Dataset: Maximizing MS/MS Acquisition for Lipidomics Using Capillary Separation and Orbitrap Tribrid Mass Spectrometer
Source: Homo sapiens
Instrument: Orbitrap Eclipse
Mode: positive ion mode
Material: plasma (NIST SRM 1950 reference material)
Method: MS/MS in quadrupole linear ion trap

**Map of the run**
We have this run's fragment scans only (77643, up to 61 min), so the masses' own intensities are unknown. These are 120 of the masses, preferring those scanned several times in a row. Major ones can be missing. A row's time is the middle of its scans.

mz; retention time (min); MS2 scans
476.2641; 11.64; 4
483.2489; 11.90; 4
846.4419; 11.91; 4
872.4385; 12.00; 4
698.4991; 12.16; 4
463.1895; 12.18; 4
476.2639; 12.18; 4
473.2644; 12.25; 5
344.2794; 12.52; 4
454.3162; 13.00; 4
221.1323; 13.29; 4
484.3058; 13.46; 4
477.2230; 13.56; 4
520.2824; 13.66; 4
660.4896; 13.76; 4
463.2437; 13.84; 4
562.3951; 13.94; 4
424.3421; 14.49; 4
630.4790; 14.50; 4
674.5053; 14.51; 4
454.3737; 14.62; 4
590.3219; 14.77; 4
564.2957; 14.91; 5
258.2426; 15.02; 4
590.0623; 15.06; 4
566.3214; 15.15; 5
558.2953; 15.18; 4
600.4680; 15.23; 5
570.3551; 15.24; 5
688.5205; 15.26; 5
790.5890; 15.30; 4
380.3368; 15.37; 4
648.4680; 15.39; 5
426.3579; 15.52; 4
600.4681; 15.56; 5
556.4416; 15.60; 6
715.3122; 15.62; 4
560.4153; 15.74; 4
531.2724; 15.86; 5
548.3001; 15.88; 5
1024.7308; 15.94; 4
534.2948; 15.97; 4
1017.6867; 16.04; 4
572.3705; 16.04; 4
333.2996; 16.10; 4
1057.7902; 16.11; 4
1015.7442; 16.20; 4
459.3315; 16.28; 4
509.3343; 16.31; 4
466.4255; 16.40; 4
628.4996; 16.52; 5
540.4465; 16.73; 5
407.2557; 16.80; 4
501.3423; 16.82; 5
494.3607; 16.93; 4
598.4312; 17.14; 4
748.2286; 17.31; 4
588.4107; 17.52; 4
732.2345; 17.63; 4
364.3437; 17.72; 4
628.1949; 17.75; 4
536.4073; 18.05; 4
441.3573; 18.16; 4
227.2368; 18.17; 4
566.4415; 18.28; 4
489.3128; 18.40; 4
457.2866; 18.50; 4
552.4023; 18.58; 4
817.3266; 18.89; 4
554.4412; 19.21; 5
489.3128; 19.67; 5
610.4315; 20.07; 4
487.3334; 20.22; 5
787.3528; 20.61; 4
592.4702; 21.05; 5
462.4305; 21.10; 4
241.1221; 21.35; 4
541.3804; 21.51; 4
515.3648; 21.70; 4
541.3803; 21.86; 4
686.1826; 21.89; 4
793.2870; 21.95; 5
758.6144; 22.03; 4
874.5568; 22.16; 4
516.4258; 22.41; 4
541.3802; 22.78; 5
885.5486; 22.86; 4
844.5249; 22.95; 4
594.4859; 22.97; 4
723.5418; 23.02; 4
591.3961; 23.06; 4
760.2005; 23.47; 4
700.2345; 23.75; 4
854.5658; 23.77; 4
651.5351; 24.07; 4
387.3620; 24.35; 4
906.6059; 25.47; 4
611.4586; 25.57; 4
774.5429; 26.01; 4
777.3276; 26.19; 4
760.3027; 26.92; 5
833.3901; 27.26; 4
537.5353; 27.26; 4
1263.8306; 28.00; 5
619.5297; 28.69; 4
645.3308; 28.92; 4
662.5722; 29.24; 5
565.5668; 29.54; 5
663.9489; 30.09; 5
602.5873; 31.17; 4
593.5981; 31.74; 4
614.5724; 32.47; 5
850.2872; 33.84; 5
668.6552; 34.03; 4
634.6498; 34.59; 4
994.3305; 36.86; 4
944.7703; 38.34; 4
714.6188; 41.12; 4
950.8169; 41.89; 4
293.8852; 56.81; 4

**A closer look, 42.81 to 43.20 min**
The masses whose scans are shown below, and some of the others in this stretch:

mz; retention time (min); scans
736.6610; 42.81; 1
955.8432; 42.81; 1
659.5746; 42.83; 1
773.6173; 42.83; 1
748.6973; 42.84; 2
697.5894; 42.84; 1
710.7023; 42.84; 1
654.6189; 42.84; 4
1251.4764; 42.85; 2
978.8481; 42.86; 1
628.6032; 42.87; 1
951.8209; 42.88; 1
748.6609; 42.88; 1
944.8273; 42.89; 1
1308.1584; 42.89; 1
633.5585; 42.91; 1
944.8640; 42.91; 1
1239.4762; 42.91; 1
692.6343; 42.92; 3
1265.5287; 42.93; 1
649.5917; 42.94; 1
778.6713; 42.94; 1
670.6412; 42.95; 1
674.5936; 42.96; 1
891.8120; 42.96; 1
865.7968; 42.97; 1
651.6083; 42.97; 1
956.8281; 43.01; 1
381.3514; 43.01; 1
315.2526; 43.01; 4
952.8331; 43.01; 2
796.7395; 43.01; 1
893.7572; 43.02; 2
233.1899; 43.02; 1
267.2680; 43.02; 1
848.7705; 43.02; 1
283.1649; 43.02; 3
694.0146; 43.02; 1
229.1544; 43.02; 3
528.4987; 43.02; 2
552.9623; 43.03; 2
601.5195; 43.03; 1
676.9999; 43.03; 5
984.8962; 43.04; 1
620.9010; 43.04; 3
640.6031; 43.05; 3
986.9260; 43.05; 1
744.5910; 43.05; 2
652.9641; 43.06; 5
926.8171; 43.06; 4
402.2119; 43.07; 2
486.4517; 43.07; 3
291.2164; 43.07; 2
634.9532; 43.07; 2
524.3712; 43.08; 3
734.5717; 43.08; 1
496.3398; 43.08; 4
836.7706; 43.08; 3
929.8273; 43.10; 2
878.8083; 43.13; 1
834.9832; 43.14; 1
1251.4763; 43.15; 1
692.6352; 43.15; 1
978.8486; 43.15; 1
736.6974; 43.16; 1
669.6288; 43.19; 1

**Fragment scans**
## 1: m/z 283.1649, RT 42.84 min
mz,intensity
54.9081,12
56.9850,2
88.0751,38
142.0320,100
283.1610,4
Ion formula probably C14H23N2O4+. A better scan would help confirm this. Much of the strong signal is not assigned to this ion.

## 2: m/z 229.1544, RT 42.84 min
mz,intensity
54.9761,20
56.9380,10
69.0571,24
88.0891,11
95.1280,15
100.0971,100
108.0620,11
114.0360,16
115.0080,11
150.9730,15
Ion formula probably C11H21N2O3+. A better scan would help confirm this.

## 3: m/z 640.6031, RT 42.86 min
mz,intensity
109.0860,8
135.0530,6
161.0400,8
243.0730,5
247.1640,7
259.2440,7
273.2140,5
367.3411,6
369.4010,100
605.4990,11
Ion formula probably C43H78NO2+. A better scan would help confirm this. Much of the strong signal is not assigned to this ion.

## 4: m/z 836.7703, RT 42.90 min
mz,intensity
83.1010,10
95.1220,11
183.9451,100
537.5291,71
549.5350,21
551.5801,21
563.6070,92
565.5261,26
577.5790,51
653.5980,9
Ion formula probably C52H102NO6+.

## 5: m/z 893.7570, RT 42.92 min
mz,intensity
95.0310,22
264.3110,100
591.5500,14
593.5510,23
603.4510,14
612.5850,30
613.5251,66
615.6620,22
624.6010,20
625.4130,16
Composition C56H102NaO6+; not identified further. A better scan would help confirm this.

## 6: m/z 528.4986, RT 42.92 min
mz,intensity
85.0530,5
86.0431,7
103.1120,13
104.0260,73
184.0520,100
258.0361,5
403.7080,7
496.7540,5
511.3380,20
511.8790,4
Ion formula probably C32H66NO4+.

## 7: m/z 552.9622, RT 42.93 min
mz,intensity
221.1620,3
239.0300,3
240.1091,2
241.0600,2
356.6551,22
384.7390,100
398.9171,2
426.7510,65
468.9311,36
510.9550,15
Likely inorganic or metal-containing ion. Confidence 0.65.

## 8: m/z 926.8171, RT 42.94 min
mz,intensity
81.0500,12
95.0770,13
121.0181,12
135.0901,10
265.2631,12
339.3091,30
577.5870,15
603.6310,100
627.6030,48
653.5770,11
Composition C59H108NO6+; not identified further.

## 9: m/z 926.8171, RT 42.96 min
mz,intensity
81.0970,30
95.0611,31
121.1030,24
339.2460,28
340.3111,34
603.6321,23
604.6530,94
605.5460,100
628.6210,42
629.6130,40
Composition C59H108NO6+; not identified further.

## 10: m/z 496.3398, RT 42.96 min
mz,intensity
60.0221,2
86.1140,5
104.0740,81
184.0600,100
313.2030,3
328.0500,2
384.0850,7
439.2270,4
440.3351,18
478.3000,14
Ion formula probably C24H51NO7P+. Confidence 0.71.
Peak assignments:
184.0600 = C8H10NO4+

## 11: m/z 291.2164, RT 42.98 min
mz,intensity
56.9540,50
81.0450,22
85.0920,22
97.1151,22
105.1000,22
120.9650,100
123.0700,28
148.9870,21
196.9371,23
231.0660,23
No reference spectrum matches. Formula: undetermined.

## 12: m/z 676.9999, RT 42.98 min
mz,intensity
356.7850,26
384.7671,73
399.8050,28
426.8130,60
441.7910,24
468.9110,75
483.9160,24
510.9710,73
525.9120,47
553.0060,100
Likely inorganic or metal-containing ion. Confidence 0.65.

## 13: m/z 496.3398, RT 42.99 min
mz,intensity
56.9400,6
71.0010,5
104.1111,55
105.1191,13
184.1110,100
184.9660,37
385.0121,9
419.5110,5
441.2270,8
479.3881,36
Ion formula probably C24H51NO7P+. Much of the strong signal is not assigned to this ion.

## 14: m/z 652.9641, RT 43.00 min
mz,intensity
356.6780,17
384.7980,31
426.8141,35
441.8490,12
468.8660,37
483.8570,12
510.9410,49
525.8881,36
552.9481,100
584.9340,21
Likely inorganic or metal-containing ion. Confidence 0.65.

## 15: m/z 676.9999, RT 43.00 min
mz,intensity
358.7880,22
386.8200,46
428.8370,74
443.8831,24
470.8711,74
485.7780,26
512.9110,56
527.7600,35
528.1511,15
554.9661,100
Likely inorganic or metal-containing ion. Confidence 0.65.

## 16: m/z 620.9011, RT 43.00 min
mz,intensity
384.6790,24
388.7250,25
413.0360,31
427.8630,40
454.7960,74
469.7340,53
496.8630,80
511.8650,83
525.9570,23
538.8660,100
Likely inorganic or metal-containing ion. Confidence 0.65.

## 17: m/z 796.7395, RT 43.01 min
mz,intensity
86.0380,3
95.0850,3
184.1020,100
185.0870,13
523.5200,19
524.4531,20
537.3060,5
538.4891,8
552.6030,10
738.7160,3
Ion formula probably C49H98NO6+. Much of the strong signal is not assigned to this ion.

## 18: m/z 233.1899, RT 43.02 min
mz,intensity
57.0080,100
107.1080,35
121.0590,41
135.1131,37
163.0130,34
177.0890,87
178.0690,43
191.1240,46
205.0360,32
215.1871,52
Ion formula probably C16H25O+. Much of the strong signal is not assigned to this ion.

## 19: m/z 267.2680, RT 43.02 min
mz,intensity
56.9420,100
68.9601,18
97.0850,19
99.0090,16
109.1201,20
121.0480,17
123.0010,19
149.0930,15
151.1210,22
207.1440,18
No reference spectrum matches. Formula: undetermined.

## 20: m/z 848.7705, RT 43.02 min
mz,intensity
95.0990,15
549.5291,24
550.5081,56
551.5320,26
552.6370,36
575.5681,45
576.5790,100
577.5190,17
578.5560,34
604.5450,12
Ion formula probably C53H102NO6+.

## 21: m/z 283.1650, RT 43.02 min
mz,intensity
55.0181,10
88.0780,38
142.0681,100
Ion formula probably C14H23N2O4+. A better scan would help confirm this. Much of the strong signal is not assigned to this ion.

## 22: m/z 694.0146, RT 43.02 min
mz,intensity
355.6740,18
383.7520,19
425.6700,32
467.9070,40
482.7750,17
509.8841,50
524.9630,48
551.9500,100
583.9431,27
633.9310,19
Likely inorganic or metal-containing ion. Confidence 0.65.

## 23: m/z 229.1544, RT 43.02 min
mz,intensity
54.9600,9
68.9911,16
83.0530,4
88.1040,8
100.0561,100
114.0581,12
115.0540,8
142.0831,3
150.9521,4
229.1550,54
Ion formula probably C11H21N2O3+. A better scan would help confirm this. Much of the strong signal is not assigned to this ion.

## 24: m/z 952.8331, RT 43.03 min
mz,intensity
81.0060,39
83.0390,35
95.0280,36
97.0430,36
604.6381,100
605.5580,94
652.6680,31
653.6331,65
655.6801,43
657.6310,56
Composition C61H110NO6+; not identified further.

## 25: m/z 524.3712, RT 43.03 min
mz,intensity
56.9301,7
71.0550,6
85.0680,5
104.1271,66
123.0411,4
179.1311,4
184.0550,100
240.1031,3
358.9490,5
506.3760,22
Composition C26H55NO7P+; not identified further. A better scan would help confirm this. Much of the strong signal is not assigned to this ion.

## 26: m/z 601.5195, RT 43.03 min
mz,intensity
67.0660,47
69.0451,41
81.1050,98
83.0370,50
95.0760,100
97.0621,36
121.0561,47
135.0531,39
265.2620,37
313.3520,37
Ion formula probably C39H69O4+.

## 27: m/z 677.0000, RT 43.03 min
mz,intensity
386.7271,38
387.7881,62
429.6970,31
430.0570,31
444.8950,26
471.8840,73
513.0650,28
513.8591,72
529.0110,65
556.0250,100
Likely inorganic or metal-containing ion. A better scan would help confirm this. Confidence 0.78.

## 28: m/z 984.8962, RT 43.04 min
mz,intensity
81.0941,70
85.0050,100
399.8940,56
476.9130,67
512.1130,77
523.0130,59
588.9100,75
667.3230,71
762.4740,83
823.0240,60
Composition C63H118NO6+; not identified further. Much of the strong signal is not assigned to this ion.

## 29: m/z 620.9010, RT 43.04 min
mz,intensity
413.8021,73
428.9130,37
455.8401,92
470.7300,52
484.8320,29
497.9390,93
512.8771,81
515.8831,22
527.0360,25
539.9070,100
Likely inorganic or metal-containing ion. Confidence 0.65.

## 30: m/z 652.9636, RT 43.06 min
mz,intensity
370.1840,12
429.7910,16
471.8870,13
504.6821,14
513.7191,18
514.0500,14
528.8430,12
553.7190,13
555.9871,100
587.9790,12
Likely inorganic or metal-containing ion. Confidence 0.65.

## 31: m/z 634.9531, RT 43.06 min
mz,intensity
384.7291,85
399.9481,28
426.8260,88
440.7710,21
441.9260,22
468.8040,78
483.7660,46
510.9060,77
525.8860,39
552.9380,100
Likely inorganic or metal-containing ion. Confidence 0.65.

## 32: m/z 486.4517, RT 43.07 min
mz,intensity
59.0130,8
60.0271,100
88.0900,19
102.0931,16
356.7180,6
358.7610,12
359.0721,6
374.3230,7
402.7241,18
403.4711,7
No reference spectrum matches. Formula: undetermined.

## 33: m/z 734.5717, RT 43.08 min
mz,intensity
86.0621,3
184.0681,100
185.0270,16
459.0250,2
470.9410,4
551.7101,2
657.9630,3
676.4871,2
Ion formula probably C40H81NO8P+. Much of the strong signal is not assigned to this ion.

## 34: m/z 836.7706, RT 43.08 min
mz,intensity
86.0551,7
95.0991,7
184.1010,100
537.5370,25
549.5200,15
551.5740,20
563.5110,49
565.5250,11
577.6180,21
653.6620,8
Ion formula probably C52H102NO6+.

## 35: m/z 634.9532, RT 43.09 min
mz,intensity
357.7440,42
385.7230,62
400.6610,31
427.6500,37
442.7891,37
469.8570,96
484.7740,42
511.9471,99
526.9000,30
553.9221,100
Likely inorganic or metal-containing ion. Confidence 0.65.

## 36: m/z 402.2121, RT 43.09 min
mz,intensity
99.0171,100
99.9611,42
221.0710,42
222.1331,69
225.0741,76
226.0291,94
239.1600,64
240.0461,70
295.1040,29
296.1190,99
Likely siloxane background ion. A better scan would help confirm this. Confidence 0.93.

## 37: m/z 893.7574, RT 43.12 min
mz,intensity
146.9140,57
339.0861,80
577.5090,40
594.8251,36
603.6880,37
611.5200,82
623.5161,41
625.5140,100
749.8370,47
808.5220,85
Ion formula probably C56H102NaO6+. Another ion of the same compound would help confirm this.

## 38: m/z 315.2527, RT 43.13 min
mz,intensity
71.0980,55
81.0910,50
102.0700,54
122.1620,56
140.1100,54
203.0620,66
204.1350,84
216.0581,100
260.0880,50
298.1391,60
Ion formula probably C18H35O4+. Much of the strong signal is not assigned to this ion.

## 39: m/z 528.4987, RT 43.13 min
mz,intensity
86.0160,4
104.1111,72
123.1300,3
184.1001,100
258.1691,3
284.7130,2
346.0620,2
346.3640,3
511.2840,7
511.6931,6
Ion formula probably C32H66NO4+. Much of the strong signal is not assigned to this ion.

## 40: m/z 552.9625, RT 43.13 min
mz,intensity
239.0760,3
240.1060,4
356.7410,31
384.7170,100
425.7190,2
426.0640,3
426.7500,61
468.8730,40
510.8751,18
Likely inorganic or metal-containing ion. Confidence 0.65.

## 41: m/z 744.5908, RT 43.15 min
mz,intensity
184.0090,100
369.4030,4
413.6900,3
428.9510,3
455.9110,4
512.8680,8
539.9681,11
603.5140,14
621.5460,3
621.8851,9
Ion formula probably C42H83NO7P+. Another ion of the same compound would help confirm this.

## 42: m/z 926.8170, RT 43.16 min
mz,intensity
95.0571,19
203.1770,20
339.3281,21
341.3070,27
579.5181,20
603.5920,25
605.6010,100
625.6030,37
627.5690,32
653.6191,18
Composition C59H108NO6+; not identified further. Confidence 0.98. Class: Glycerolipids.
Peak assignments:
653.6191 = C45H81O2+
627.5690 = C42H75O3+
605.6010 = C44H77+
341.3070 = C24H39N+•

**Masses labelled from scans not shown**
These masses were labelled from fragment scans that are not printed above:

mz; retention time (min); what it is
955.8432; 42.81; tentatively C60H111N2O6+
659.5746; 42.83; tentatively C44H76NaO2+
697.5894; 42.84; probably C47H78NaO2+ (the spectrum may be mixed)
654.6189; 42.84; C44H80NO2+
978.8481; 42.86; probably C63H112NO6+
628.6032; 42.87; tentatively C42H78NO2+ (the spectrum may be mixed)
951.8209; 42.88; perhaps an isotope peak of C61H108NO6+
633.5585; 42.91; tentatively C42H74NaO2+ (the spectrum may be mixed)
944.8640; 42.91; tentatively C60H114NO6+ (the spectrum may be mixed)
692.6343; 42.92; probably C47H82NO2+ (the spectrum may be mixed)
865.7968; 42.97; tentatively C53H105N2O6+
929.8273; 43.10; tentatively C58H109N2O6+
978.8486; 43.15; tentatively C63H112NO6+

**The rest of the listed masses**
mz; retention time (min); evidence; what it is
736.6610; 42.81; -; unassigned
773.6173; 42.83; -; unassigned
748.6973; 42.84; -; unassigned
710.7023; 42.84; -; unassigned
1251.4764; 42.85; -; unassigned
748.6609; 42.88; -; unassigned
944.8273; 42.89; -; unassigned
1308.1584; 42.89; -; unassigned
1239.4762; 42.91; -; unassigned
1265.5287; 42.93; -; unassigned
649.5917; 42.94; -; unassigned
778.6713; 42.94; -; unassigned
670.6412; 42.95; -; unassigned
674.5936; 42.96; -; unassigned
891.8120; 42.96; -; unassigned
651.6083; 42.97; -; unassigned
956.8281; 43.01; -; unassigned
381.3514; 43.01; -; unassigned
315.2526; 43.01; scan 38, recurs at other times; tentatively C18H35O4+ (the spectrum may be mixed) (perhaps background, or a peak's tail)
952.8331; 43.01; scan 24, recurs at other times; probably C61H110NO6+ (perhaps background, or a peak's tail)
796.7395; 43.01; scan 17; tentatively C49H98NO6+ (the spectrum may be mixed)
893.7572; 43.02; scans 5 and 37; probably C56H102NaO6+
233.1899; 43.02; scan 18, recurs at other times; tentatively C16H25O+ (the spectrum may be mixed) (perhaps background, or a peak's tail)
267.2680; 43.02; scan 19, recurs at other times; unassigned (perhaps background, or a peak's tail)
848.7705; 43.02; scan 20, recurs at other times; tentatively C53H102NO6+ (perhaps background, or a peak's tail)
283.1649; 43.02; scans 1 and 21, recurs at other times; tentatively C14H23N2O4+ (the spectrum may be mixed) (perhaps background, or a peak's tail)
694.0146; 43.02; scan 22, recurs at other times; probably an inorganic or metal-containing ion (perhaps background, or a peak's tail)
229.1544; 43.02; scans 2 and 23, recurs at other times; tentatively C11H21N2O3+ (perhaps background, or a peak's tail)
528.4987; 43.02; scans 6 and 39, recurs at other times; tentatively C32H66NO4+ (perhaps background, or a peak's tail)
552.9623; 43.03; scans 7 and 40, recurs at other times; probably an inorganic or metal-containing ion (perhaps background, or a peak's tail)
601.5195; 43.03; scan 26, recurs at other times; tentatively C39H69O4+ (perhaps background, or a peak's tail)
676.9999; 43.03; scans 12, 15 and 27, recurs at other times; probably an inorganic or metal-containing ion (perhaps background, or a peak's tail)
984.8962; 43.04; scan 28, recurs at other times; probably C63H118NO6+ (the spectrum may be mixed) (perhaps background, or a peak's tail)
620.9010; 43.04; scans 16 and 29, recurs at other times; probably an inorganic or metal-containing ion (perhaps background, or a peak's tail)
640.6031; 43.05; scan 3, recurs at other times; tentatively C43H78NO2+ (the spectrum may be mixed) (perhaps background, or a peak's tail)
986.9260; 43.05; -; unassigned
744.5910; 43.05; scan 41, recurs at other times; tentatively C42H83NO7P+ (perhaps background, or a peak's tail)
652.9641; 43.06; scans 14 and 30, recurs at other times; probably an inorganic or metal-containing ion (perhaps background, or a peak's tail)
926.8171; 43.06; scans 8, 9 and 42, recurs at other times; probably C59H108NO6+ (perhaps background, or a peak's tail)
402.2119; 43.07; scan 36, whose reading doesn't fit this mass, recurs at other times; unassigned (perhaps background, or a peak's tail)
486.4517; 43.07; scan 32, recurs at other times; unassigned (perhaps background, or a peak's tail)
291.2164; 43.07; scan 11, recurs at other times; unassigned (perhaps background, or a peak's tail)
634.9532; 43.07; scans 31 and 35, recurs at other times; probably an inorganic or metal-containing ion (perhaps background, or a peak's tail)
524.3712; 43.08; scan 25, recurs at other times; probably C26H55NO7P+ (the spectrum may be mixed) (perhaps background, or a peak's tail)
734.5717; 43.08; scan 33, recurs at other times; tentatively C40H81NO8P+ (the spectrum may be mixed) (perhaps background, or a peak's tail)
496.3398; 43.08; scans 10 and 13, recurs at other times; tentatively C24H51NO7P+ (perhaps background, or a peak's tail)
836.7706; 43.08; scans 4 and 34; tentatively C52H102NO6+
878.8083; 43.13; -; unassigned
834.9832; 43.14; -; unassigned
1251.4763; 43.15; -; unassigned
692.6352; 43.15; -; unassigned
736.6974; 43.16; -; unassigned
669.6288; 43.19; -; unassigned